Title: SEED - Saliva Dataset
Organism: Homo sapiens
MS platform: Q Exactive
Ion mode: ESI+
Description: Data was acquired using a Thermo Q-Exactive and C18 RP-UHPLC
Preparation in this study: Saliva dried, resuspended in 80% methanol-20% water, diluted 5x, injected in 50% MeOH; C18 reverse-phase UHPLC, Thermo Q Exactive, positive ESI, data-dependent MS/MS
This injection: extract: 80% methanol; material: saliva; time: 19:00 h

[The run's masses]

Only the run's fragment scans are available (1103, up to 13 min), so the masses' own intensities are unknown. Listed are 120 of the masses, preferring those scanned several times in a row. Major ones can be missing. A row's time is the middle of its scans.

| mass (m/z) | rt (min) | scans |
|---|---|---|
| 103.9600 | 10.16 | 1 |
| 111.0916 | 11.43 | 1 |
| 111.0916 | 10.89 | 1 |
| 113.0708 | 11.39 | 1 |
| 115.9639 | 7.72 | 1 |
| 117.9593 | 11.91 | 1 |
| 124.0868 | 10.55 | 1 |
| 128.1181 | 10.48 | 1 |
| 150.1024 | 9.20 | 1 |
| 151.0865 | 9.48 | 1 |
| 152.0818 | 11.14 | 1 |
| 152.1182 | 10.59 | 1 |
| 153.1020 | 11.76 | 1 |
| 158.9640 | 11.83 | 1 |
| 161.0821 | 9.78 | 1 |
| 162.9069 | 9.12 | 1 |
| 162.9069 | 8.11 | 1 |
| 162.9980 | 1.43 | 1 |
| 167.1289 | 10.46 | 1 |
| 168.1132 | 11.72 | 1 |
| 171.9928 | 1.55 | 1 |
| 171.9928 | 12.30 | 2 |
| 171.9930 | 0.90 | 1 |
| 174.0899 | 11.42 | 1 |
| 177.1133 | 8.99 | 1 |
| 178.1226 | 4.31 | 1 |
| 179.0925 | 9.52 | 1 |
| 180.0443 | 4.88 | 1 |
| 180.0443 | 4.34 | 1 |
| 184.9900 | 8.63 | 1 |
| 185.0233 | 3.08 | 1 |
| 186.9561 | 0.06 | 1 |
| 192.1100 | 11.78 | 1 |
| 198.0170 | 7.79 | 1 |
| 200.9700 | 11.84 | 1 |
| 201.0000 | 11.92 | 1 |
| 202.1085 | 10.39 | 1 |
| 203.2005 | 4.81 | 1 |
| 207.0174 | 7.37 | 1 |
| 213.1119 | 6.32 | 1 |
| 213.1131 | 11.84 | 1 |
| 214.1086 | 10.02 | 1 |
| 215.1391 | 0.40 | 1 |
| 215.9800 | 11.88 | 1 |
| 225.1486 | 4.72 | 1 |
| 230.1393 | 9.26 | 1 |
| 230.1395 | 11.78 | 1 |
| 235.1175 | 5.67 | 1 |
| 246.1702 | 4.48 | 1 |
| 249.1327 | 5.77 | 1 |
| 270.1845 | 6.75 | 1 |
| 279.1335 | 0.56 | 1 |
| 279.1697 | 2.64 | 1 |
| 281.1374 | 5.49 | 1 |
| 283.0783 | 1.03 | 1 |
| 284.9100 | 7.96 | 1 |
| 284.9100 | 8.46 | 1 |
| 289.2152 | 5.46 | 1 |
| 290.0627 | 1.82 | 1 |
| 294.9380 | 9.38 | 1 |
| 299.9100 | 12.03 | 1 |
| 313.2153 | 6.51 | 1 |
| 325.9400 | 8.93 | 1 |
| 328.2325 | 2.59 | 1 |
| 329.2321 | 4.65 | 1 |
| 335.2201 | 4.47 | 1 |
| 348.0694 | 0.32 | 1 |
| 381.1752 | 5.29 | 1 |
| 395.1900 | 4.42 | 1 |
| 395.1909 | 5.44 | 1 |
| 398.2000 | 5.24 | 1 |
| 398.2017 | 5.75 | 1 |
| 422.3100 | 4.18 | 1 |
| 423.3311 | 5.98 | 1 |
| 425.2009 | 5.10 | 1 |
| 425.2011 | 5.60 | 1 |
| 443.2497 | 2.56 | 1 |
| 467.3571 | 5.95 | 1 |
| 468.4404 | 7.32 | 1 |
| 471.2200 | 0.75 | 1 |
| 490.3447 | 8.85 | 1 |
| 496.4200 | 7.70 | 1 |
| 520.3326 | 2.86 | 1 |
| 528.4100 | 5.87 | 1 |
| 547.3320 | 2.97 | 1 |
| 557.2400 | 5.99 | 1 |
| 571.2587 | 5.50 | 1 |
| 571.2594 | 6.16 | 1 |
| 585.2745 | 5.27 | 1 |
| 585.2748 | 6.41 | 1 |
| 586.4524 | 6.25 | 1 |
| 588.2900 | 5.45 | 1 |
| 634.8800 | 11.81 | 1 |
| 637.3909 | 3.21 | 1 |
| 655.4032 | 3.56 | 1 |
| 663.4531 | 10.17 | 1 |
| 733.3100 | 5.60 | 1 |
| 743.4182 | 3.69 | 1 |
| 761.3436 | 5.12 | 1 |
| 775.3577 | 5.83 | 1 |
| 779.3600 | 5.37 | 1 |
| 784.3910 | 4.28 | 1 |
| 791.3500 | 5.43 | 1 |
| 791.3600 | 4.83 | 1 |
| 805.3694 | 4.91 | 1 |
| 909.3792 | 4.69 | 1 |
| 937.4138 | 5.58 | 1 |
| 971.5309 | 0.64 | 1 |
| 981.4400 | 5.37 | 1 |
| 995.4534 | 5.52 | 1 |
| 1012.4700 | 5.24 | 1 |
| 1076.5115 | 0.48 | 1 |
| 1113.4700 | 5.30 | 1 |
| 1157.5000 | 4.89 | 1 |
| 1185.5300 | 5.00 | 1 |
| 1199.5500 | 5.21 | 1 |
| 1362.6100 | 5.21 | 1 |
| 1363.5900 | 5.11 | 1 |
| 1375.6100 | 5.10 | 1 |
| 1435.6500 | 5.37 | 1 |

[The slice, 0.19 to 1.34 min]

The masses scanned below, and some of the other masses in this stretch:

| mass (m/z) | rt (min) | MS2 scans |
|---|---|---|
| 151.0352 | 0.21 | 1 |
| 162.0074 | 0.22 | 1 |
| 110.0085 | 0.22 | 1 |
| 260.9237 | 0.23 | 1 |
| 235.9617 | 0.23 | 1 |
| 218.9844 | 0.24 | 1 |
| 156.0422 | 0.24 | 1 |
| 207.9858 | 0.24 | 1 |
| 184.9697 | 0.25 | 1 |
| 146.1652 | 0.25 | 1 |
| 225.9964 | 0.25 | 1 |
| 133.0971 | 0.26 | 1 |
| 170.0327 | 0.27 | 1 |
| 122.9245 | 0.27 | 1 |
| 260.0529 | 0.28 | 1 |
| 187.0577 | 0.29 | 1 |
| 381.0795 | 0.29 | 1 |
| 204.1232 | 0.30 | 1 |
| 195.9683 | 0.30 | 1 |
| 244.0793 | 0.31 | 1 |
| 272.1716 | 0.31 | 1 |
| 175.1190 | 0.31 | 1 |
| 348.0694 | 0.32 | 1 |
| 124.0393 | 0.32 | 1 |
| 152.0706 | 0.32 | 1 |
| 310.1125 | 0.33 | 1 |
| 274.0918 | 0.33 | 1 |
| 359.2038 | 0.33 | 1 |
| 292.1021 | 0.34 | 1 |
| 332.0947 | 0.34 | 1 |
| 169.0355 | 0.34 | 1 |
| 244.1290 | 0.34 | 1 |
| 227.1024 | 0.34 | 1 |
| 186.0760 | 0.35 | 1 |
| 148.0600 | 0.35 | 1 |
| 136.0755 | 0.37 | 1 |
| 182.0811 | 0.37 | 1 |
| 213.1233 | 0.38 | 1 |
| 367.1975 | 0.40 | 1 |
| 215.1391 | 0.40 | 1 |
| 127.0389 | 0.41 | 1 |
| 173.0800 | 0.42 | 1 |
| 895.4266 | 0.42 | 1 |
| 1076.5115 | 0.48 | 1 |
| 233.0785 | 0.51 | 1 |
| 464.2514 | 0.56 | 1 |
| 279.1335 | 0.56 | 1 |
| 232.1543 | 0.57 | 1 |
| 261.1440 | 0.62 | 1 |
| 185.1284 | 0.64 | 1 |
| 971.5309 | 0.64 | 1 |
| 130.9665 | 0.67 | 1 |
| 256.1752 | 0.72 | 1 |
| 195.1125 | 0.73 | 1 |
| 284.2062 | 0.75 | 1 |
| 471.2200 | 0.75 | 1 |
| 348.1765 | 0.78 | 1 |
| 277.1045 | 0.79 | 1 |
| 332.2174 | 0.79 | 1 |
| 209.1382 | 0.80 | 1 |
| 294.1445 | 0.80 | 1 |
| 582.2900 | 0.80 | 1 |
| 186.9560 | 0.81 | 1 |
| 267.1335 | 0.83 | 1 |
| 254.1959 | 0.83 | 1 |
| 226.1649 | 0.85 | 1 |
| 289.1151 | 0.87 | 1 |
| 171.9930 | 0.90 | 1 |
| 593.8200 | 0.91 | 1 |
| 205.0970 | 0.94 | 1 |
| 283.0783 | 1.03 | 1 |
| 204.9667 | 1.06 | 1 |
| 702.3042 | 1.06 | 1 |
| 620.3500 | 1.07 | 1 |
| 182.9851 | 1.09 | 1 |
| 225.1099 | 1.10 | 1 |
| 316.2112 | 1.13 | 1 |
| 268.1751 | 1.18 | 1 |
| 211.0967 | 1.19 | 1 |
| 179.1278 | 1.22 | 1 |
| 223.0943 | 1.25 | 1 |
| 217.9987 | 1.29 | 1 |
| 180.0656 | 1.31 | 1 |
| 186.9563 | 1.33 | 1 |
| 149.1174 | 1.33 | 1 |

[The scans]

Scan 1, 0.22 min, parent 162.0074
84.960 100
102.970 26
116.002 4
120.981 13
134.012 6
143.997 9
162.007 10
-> Reads as inorganic or metal-containing ion.

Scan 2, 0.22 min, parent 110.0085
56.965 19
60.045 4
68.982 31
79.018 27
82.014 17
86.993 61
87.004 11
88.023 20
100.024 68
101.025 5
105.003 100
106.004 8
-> Reads as magnesium adduct ion (MgC3H4NO2+).

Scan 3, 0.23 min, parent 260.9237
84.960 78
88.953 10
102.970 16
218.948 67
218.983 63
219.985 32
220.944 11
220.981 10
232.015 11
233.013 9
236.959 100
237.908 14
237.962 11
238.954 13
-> Reads as inorganic or metal-containing ion.

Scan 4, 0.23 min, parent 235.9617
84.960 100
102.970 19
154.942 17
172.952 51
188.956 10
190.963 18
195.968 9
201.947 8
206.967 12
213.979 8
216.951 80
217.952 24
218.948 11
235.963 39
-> Reads as inorganic or metal-containing ion.

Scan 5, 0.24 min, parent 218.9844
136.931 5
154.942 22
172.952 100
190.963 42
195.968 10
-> Reads as inorganic or metal-containing ion.

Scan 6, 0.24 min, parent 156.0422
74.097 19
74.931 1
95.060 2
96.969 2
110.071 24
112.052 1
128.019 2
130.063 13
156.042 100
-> Reads as inorganic or metal-containing ion. A better scan would help confirm this.

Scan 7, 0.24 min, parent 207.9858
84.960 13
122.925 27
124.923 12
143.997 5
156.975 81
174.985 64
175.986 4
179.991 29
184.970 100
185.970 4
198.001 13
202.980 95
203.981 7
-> Reads as inorganic or metal-containing ion.

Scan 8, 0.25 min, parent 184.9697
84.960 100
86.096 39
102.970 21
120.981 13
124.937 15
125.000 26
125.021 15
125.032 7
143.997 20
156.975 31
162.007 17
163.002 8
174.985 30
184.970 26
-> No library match. No formula scored well. Neutral losses: CO to 156.975.

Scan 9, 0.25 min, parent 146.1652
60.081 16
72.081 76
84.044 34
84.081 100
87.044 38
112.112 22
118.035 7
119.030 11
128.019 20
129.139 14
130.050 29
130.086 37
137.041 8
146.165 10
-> [M+H]+ of C7H19N3, probably spermidine, NCCCCNCCCN. Some main peaks are unassigned, so the spectrum may be mixed.

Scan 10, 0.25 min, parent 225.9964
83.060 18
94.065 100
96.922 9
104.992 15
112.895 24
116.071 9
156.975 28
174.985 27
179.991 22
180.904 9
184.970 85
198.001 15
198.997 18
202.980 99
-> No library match. No formula scored well. Neutral losses: CO to 198.001, CH2O2 to 179.991.

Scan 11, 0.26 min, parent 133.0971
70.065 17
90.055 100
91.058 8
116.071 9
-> C5H13N2O2+; most likely C5H12N2O2 as [M+H]+. No structure assigned. Class: Carboxylic acids and derivatives.
Possible structures for C5H12N2O2 [M+H]+ (probability):
  2-(1-aminoethylamino)propanoic acid, CC(N)NC(C)C(=O)O: 0.48
  2-aminoethyl (2S)-2-aminopropanoate, CC(N)C(=O)OCCN: 0.04
  2-aminoethyl 2-(methylamino)acetate, CNCC(=O)OCCN: 0.03
  not listed: 0.45
Peak assignments:
  70.065 C4H8N+
  90.055 C3H8NO2+
  116.071 C5H10NO2+

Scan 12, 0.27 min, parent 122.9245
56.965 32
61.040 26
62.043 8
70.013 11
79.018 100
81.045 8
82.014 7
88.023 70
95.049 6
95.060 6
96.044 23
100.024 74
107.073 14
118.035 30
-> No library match. No formula scored well.

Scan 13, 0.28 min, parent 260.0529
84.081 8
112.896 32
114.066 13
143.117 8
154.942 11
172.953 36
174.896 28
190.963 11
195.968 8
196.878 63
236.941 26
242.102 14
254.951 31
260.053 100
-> The ion is C6H15NO8P+. A better scan would help confirm this. Some main peaks are unassigned, so the spectrum may be mixed.

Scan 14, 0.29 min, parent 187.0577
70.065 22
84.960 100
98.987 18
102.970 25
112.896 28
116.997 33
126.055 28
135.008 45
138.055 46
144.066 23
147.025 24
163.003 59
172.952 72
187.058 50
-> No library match. No formula scored well.

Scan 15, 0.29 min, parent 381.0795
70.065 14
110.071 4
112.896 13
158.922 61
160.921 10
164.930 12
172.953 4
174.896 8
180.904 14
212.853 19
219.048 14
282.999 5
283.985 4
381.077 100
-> Reads as inorganic or metal-containing ion. A better scan would help confirm this.

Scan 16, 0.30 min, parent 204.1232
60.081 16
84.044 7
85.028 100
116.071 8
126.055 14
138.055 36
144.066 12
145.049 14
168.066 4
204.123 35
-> Tentatively Acetylcarnitine, CC(=O)OC(CC(=O)O)C[N+](C)(C)C or a related isomer (C9H18NO4, [M]+). Class: Fatty Acyls.
Peak assignments:
  60.081 C3H10N+
  84.044 C4H6NO+
  85.028 C4H5O2+
  116.071 C5H10NO2+
  126.055 C6H8NO2+
  138.055 C7H8NO2+
  144.066 C6H10NO3+
  145.049 C6H9O4+
  204.123 C9H18NO4+ precursor

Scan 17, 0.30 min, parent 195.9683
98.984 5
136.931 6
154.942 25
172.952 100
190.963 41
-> Reads as inorganic or metal-containing ion. A better scan would help confirm this.

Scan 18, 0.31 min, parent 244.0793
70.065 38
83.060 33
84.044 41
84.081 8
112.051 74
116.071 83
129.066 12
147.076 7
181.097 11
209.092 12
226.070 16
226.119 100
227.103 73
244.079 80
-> Ion formula probably C8H15NNaO6+.
Peak assignments:
  70.065 C4H8N+
  84.044 C4H6NO+
  84.081 C5H10N+
  116.071 C5H10NO2+
  226.070 C8H13NNaO5+
  244.079 C8H15NNaO6+ precursor

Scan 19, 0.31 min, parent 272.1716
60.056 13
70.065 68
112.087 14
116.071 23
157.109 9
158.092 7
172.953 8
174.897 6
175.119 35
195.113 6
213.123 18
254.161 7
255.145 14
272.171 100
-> C11H22N5O3+; most likely C11H21N5O3 as [M+H]+. No structure assigned.
Possible structures for C11H21N5O3 [M+H]+ (probability):
  NC(N)=NCCCC(N)C(=O)N1CCCC1C(=O)O: 0.26
  Prolylarginine, N=C(N)NCCCC(NC(=O)C1CCCN1)C(=O)O: 0.11
  not listed: 0.63
Peak assignments:
  70.065 C4H8N+
  112.087 C5H10N3+
  116.071 C5H10NO2+
  157.109 C6H13N4O+
  158.092 C6H12N3O2+
  175.119 C6H15N4O2+
  195.113 C10H15N2O2+
  213.123 C10H17N2O3+
  254.161 C11H20N5O2+
  255.145 C11H19N4O3+
  272.171 C11H22N5O3+ precursor

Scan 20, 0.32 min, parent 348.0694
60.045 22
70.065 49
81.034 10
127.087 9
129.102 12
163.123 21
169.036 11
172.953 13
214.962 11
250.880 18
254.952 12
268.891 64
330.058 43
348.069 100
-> The ion is C10H15N5O7P+. Class: Purine nucleotides. A better scan would help confirm this.
Peak assignments:
  60.045 C2H6NO+
  70.065 C4H8N+
  81.034 C5H5O+
  127.087 C6H11N2O+
  129.102 C6H13N2O+
  169.036 C5H5N4O3+
  330.058 C10H13N5O6P+
  348.069 C10H15N5O7P+ precursor

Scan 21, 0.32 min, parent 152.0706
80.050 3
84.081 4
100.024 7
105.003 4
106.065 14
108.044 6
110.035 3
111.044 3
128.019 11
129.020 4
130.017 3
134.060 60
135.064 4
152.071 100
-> C8H10NO2+; most likely C8H9NO2 as [M+H]+. No structure assigned.
Possible structures for C8H9NO2 [M+H]+ (probability):
  2-Amino-3-methylbenzoic acid, Cc1cccc(C(=O)O)c1N: 0.07
  Microindolinone A, O=C1c2cc[nH]c2CCC1O: 0.04
  6-(3-hydroxyprop-1-enyl)pyridin-3-ol, OCC=Cc1ccc(O)cn1: 0.04
  not listed: 0.85
Peak assignments:
  80.050 C5H6N+
  106.065 C7H8N+
  108.044 C6H6NO+
  111.044 C6H7O2+
  134.060 C8H8NO+
  152.071 C8H10NO2+ precursor

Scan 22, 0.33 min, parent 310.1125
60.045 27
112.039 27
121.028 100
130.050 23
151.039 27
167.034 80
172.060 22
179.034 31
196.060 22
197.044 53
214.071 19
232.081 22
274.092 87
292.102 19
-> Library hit: N-acetylneuraminate; C11H19NO9; [M+H]+; CC(O)=NC1C(O)CC(O)(C(=O)O)OC1C(O)C(O)CO. Alternative with the same formula: Aceneuramic acid (CC(=O)NC(C(O)CC(=O)C(=O)O)C(O)C(O)C(O)CO).
Peak assignments:
  60.045 C2H6NO+
  112.039 C5H6NO2+
  121.028 C7H5O2+
  130.050 C5H8NO3+
  151.039 C8H7O3+
  167.034 C8H7O4+
  172.060 C7H10NO4+
  179.034 C9H7O4+
  196.060 C9H10NO4+
  197.044 C9H9O5+
  214.071 C9H12NO5+
  232.081 C9H14NO6+
  274.092 C11H16NO7+
  292.102 C11H18NO8+

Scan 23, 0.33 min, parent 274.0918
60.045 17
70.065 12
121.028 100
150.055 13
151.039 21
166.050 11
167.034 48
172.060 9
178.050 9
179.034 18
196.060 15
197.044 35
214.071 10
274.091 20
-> Comes out with scan 22, and the two masses fit one molecule, C11H19NO9, as [M+H]+ there and [M+H-2H2O]+ here. The ion is then C11H16NO7+.
Peak assignments:
  60.045 C2H6NO+
  70.065 C4H8N+
  121.028 C7H5O2+
  150.055 C8H8NO2+
  151.039 C8H7O3+
  166.050 C8H8NO3+
  167.034 C8H7O4+
  172.060 C7H10NO4+
  178.050 C9H8NO3+
  179.034 C9H7O4+
  196.060 C9H10NO4+
  197.044 C9H9O5+
  214.071 C9H12NO5+
  274.091 C11H16NO7+ precursor

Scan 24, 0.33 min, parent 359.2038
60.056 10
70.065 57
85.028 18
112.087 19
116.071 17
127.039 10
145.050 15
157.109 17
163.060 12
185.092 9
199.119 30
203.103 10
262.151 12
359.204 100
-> Tentatively Arg-Ser-Pro, NC(N)=NCCCC(N)C(=O)NC(CO)C(=O)N1CCCC1C(=O)O or a related isomer (C14H26N6O5, [M+H]+). Class: Polypeptides.
Peak assignments:
  70.065 C4H8N+
  85.028 C4H5O2+
  112.087 C5H10N3+
  116.071 C5H10NO2+
  127.039 C6H7O3+
  145.050 C6H9O4+
  157.109 C6H13N4O+
  163.060 C6H11O5+
  185.092 C8H13N2O3+
  199.119 C8H15N4O2+
  203.103 C8H15N2O4+
  262.151 C9H20N5O4+
  359.204 C14H27N6O5+ precursor

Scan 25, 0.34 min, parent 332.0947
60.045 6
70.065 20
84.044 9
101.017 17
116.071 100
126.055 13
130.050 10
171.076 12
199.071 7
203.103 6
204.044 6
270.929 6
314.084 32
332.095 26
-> Appears at about the same time as scan 22, and together they fit one molecule, C11H19NO9, as [M+H]+ there and [M+Na]+ here. Likely N-acetylneuraminate, CC(=O)NC1C(O)CC(O)(C(=O)O)OC1C(O)C(O)CO or a close isomer (C11H19NO9, [M+Na]+).
Possible structures for C11H19NO9 [M+Na]+ (probability):
  N-acetylneuraminate, CC(=O)NC1C(O)CC(O)(C(=O)O)OC1C(O)C(O)CO: 0.24
  CC(=O)N(O)C1C(O)CC(O)(C(=O)O)OC1CC(O)CO: 0.08
  CC(=O)NC1C(O)CC(O)(C(=O)O)OC(C(O)CO)C1O: 0.08
  CC(=O)NC(O)(CC(=O)C(=O)O)CC(O)C(O)C(O)CO: 0.05
  CC(=O)NC1C(O)CC(O)(C(=O)O)OC(CO)C(O)C1O: 0.04
  not listed: 0.51
Peak assignments:
  60.045 C2H6NO+
  70.065 C4H8N+
  84.044 C4H6NO+
  116.071 C5H10NO2+
  126.055 C6H8NO2+
  130.050 C5H8NO3+
  314.084 C11H17NNaO8+
  332.095 C11H19NNaO9+ precursor

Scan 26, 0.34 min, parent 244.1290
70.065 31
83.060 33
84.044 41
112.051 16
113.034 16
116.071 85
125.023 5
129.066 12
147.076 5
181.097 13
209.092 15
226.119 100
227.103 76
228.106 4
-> Tentatively glutaminylproline, NC(=O)CCC(N)C(=O)N1CCCC1C(=O)O or a related isomer (C10H17N3O4, [M+H]+). Class: Carboxylic acids and derivatives.
Peak assignments:
  70.065 C4H8N+
  83.060 C4H7N2+
  84.044 C4H6NO+
  112.051 C4H6N3O+
  113.034 C4H5N2O2+
  116.071 C5H10NO2+
  125.023 C6H5O3+
  129.066 C5H9N2O2+
  147.076 C5H11N2O3+
  181.097 C9H13N2O2+
  209.092 C10H13N2O3+
  226.119 C10H16N3O3+
  227.103 C10H15N2O4+

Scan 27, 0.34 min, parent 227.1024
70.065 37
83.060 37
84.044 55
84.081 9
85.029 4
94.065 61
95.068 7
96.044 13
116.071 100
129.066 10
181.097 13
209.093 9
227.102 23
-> Comes out with scan 26, and the two masses fit one molecule, C10H17N3O4, as [M+H]+ there and [M+H-NH3]+ here. The ion is then C10H15N2O4+.
Peak assignments:
  70.065 C4H8N+
  83.060 C4H7N2+
  84.044 C4H6NO+
  84.081 C5H10N+
  85.029 C4H5O2+
  94.065 C6H8N+
  96.044 C5H6NO+
  116.071 C5H10NO2+
  129.066 C5H9N2O2+
  181.097 C9H13N2O2+
  209.093 C10H13N2O3+
  227.102 C10H15N2O4+ precursor

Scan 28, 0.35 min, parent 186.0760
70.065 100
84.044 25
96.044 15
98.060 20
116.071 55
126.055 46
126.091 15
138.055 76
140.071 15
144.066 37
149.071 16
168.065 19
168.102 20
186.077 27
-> The ion is C8H12NO4+.
Possible structures (probability):
  N-acetylglucosamine, CC(=O)NC1C(O)OC(CO)C(O)C1O as [M+H-2H2O]+: 0.17
  N-Acetyl-D-Mannosamine, CC(=O)NC(C=O)C(O)C(O)C(O)CO as [M+H-2H2O]+: 0.05
  CC(=O)NC1C2OCC(O2)C(O)C1O as [M+H-H2O]+: 0.03
  not listed: 0.75
Peak assignments:
  70.065 C4H8N+
  84.044 C4H6NO+
  96.044 C5H6NO+
  98.060 C5H8NO+
  116.071 C5H10NO2+
  126.055 C6H8NO2+
  138.055 C7H8NO2+
  140.071 C7H10NO2+
  144.066 C6H10NO3+
  168.065 C8H10NO3+
  186.077 C8H12NO4+ precursor

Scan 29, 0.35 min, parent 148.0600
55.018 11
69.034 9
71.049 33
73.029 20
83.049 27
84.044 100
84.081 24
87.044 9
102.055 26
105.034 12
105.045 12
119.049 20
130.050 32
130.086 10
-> [M+H]+ of C5H9NO4, probably glutamic acid, NC(CCC(=O)O)C(=O)O. Class: Carboxylic acids and derivatives.
Possible structures for C5H9NO4 [M+H]+ (probability):
  glutamic acid, NC(CCC(=O)O)C(=O)O: 0.88
  not listed: 0.12
Peak assignments:
  55.018 C3H3O+
  69.034 C4H5O+
  71.049 C4H7O+
  73.029 C3H5O2+
  84.044 C4H6NO+
  87.044 C4H7O2+
  102.055 C4H8NO2+
  130.050 C5H8NO3+

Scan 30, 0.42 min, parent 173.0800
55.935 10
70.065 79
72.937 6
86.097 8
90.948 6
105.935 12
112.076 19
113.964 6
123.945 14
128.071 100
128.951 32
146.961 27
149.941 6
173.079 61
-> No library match. No formula scored well. Low-mass fragments fit 70.065 C4H8N+. Possible markers: 70.065 (proline immonium).

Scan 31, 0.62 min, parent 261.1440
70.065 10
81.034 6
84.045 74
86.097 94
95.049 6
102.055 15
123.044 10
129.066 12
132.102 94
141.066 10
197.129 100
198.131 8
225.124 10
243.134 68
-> C11H21N2O5+; most likely C11H20N2O5 as [M+H]+. No structure assigned. Class: Carboxylic acids and derivatives.
Possible structures for C11H20N2O5 [M+H]+ (probability):
  glutamylisoleucine, CCC(C)C(NC(=O)C(N)CCC(=O)O)C(=O)O: 0.43
  Glu-Leu, CC(C)CC(NC(=O)C(N)CCC(=O)O)C(=O)O: 0.03
  gamma-Glu-Ile, CCC(C)C(NC(=O)CCC(N)C(=O)O)C(=O)O: 0.03
  not listed: 0.51
Peak assignments:
  70.065 C4H8N+
  81.034 C5H5O+
  84.045 C4H6NO+
  86.097 C5H12N+
  95.049 C6H7O+
  102.055 C4H8NO2+
  123.044 C7H7O2+
  129.066 C5H9N2O2+
  132.102 C6H14NO2+
  141.066 C6H9N2O2+
  197.129 C10H17N2O2+
  225.124 C11H17N2O3+
  243.134 C11H19N2O4+

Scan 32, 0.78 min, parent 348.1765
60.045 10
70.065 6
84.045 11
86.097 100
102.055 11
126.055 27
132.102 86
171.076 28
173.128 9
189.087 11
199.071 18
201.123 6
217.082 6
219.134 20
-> C14H26N3O7+; most likely C14H25N3O7 as [M+H]+. No structure assigned. Class: Polypeptides.
Possible structures for C14H25N3O7 [M+H]+ (probability):
  Glu-Ser-Leu, CC(C)CC(NC(=O)C(CO)NC(=O)C(N)CCC(=O)O)C(=O)O: 0.10
  Glu-Ser-Ile, CCC(C)C(NC(=O)C(CO)NC(=O)C(N)CCC(=O)O)C(=O)O: 0.04
  not listed: 0.86
Peak assignments:
  60.045 C2H6NO+
  70.065 C4H8N+
  84.045 C4H6NO+
  86.097 C5H12N+
  102.055 C4H8NO2+
  126.055 C6H8NO2+
  132.102 C6H14NO2+
  171.076 C7H11N2O3+
  173.128 C8H17N2O2+
  189.087 C7H13N2O4+
  199.071 C8H11N2O4+
  201.123 C9H17N2O3+
  217.082 C8H13N2O5+
  219.134 C9H19N2O4+

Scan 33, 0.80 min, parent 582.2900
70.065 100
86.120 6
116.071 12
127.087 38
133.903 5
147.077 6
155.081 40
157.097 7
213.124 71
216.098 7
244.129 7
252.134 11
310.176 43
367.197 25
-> C25H40N7O9+; most likely C25H39N7O9 as [M+H]+. No structure assigned.
Possible structures for C25H39N7O9 [M+H]+ (probability):
  NC(=O)CCC(NC(=O)C(N)CO)C(=O)NCC(=O)N1CCCC1C(=O)N1CCCC1C(=O)N1CCCC1C(=O)O (in silico): 0.21
  not listed: 0.79
Peak assignments:
  70.065 C4H8N+
  116.071 C5H10NO2+
  127.087 C6H11N2O+
  147.077 C5H11N2O3+
  155.081 C7H11N2O2+
  157.097 C7H13N2O2+
  213.124 C10H17N2O3+
  252.134 C12H18N3O3+

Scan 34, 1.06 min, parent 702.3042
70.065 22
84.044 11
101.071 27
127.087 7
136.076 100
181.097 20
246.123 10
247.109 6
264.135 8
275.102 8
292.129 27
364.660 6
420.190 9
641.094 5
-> C32H44N7O11+; most likely C32H43N7O11 as [M+H]+. No structure assigned. Class: Polypeptides.
Possible structures for C32H43N7O11 [M+H]+ (probability):
  CC(O)C(NC(=O)C(Cc1ccc(O)cc1)NC(=O)C(CCC(N)=O)NC(=O)C(CCC(N)=O)NC(=O)C(N)Cc1ccc(O)cc1)C(=O)O (in silico): 0.22
  not listed: 0.78
Peak assignments:
  70.065 C4H8N+
  84.044 C4H6NO+
  101.071 C4H9N2O+
  127.087 C6H11N2O+
  136.076 C8H10NO+
  181.097 C9H13N2O2+
  246.123 C13H16N3O2+
  247.109 C13H15N2O3+
  264.135 C13H18N3O3+
  275.102 C14H15N2O4+

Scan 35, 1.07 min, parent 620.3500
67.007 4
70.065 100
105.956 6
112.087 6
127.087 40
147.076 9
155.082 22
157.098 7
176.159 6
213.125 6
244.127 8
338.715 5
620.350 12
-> C28H46N9O7+; most likely C28H45N9O7 as [M+H]+. No structure assigned. Class: Polypeptides.
Possible structures for C28H45N9O7 [M+H]+ (probability):
  NCC(=O)N1CCCC1C(=O)NC(CCCN=C(N)N)C(=O)N1CCCC1C(=O)N1CCCC1C(=O)N1CCCC1C(=O)O: 0.36
  not listed: 0.64
Peak assignments:
  70.065 C4H8N+
  112.087 C5H10N3+
  127.087 C6H11N2O+
  147.076 C5H11N2O3+
  155.082 C7H11N2O2+
  157.098 C7H13N2O2+
  213.125 C10H17N2O3+
  620.350 C28H46N9O7+ precursor

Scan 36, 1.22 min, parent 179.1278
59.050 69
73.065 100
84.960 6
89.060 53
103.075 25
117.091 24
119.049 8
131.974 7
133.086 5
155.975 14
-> C8H19O4+; most likely C8H18O4 as [M+H]+. No structure assigned. Class: Organooxygen compounds.
Peak assignments:
  59.050 C3H7O+
  73.065 C4H9O+
  89.060 C4H9O2+
  103.075 C5H11O2+
  117.091 C6H13O2+
  133.086 C6H13O3+

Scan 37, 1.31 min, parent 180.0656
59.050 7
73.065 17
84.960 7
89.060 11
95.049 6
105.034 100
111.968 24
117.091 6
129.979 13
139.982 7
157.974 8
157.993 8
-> The ion is C9H10NO3+. Class: Benzene and substituted derivatives.
Peak assignments:
  59.050 C3H7O+
  95.049 C6H7O+
  105.034 C7H5O+

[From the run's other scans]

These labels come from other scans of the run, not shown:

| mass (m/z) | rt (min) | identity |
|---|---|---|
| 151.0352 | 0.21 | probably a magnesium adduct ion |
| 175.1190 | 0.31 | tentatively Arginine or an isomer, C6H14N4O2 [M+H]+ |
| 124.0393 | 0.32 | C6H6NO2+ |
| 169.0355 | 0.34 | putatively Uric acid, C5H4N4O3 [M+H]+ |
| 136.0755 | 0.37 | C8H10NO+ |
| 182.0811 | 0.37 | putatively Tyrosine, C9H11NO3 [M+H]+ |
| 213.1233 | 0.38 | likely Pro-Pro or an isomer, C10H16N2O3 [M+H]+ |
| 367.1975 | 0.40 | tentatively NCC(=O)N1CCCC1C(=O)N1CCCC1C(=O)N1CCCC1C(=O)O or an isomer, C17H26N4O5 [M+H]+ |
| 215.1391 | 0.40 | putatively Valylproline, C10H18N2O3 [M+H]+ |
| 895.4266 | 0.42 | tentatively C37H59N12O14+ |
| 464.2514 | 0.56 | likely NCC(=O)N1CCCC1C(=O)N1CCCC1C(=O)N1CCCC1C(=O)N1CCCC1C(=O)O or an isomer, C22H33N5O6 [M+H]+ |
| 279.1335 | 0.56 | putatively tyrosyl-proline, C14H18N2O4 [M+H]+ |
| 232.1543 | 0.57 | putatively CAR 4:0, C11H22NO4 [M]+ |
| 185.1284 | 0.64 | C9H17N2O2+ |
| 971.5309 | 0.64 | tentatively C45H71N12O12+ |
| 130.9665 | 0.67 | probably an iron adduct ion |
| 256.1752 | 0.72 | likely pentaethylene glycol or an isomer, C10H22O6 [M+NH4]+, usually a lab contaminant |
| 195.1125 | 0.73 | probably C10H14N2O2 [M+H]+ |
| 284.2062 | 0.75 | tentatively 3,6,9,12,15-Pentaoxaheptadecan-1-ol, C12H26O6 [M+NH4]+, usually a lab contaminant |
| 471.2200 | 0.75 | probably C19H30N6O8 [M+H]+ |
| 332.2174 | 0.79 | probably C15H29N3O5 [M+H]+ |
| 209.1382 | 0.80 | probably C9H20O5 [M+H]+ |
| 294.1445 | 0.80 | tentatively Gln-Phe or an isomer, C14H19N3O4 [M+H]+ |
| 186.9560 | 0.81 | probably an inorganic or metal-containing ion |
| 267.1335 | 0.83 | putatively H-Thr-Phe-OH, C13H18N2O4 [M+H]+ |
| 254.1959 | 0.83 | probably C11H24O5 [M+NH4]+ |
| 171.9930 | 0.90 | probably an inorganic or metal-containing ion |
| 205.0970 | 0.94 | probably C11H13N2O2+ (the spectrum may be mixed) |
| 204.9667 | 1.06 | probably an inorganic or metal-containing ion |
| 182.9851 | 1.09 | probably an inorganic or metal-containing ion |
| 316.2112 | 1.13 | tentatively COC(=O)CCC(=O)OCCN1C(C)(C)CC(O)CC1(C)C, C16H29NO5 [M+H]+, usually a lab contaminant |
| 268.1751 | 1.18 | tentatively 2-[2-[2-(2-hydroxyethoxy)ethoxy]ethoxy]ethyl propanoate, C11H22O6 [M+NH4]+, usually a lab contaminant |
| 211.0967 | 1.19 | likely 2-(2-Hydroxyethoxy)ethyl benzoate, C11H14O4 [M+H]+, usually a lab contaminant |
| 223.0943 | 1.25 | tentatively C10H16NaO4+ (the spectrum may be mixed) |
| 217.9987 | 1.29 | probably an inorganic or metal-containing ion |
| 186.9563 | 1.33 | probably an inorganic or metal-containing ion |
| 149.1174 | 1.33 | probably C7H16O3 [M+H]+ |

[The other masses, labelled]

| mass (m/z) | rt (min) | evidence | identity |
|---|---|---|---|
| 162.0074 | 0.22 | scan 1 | probably an inorganic or metal-containing ion |
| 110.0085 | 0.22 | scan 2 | probably a magnesium adduct ion |
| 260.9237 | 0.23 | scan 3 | probably an inorganic or metal-containing ion |
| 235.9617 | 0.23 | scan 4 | probably an inorganic or metal-containing ion |
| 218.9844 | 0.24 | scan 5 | probably an inorganic or metal-containing ion |
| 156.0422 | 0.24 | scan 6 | probably an inorganic or metal-containing ion |
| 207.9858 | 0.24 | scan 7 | probably an inorganic or metal-containing ion |
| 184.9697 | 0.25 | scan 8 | not assigned |
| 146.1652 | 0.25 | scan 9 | likely spermidine, C7H19N3 [M+H]+ (the spectrum may be mixed) |
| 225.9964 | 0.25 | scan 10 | not assigned |
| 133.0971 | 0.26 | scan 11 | probably C5H12N2O2 [M+H]+ |
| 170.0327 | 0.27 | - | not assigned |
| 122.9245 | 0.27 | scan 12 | not assigned |
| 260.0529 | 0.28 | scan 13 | probably C6H15NO8P+ (the spectrum may be mixed) |
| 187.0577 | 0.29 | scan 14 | not assigned |
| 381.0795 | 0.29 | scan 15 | probably an inorganic or metal-containing ion |
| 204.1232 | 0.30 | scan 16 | tentatively Acetylcarnitine or an isomer, C9H18NO4 [M]+ |
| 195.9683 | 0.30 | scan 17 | probably an inorganic or metal-containing ion |
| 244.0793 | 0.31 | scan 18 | tentatively C8H15NNaO6+ |
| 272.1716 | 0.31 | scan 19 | probably C11H21N5O3 [M+H]+ |
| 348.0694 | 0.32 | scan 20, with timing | probably C10H15N5O7P+, though it may just be [M+K]+ of the molecule that gives 310.1125 (putatively N-acetylneuraminate or an isomer) |
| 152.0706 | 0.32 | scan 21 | probably C8H9NO2 [M+H]+ |
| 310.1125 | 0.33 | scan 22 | putatively N-acetylneuraminate or an isomer, C11H19NO9 [M+H]+ |
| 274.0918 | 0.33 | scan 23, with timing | probably [M+H-2H2O]+ of the molecule that gives 310.1125 (putatively N-acetylneuraminate or an isomer) |
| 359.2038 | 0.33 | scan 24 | tentatively Arg-Ser-Pro or an isomer, C14H26N6O5 [M+H]+ |
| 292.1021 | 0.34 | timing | probably [M+H-H2O]+ of the molecule that gives 310.1125 (putatively N-acetylneuraminate or an isomer) |
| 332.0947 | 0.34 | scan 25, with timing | probably [M+Na]+ of the molecule that gives 310.1125 (putatively N-acetylneuraminate or an isomer) |
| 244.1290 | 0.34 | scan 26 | tentatively glutaminylproline or an isomer, C10H17N3O4 [M+H]+ |
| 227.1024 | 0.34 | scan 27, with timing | probably [M+H-NH3]+ of the molecule that gives 244.1290 (tentatively glutaminylproline or an isomer) |
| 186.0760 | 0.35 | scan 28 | C8H12NO4+ |
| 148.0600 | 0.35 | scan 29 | likely glutamic acid, C5H9NO4 [M+H]+ |
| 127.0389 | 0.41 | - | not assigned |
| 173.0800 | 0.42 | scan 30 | not assigned |
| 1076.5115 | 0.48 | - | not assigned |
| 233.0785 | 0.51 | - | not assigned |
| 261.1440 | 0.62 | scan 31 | probably C11H20N2O5 [M+H]+ |
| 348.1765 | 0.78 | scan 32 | probably C14H25N3O7 [M+H]+ |
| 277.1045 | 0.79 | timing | probably [M+K]+ of the molecule that gives 256.1752 (likely pentaethylene glycol or an isomer), usually a lab contaminant |
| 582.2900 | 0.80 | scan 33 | probably C25H39N7O9 [M+H]+ |
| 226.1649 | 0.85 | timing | probably [M+NH4]+ of the molecule that gives 209.1382 (C9H20O5) |
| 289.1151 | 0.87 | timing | probably [M+Na]+ of the molecule that gives 267.1335 (putatively H-Thr-Phe-OH) |
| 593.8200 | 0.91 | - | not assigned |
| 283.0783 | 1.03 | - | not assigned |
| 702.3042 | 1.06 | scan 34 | probably C32H43N7O11 [M+H]+ |
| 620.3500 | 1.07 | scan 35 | probably C28H45N9O7 [M+H]+ |
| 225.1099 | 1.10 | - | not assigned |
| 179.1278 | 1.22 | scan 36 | probably C8H18O4 [M+H]+ |
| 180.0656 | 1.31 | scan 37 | C9H10NO3+ |

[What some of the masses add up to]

- At 0.33 min, 4 masses probably come from one molecule, putatively N-acetylneuraminate or an isomer (C11H19NO9): 310.1125 [M+H]+, 332.0947 [M+Na]+, 292.1021 [M+H-H2O]+ and 274.0918 [M+H-2H2O]+.
- At 0.34 min, 2 masses probably come from one molecule, tentatively glutaminylproline or an isomer (C10H17N3O4): 244.1290 [M+H]+ and 227.1024 [M+H-NH3]+.
- At 0.72 min, 2 masses probably come from one molecule, likely pentaethylene glycol or an isomer (C10H22O6), usually a lab contaminant: 256.1752 [M+NH4]+ and 277.1045 [M+K]+.
- At 0.80 min, 2 masses probably come from one molecule, C9H20O5: 209.1382 [M+H]+ and 226.1649 [M+NH4]+.
- At 0.83 min, 2 masses probably come from one molecule, putatively H-Thr-Phe-OH (C13H18N2O4): 267.1335 [M+H]+ and 289.1151 [M+Na]+.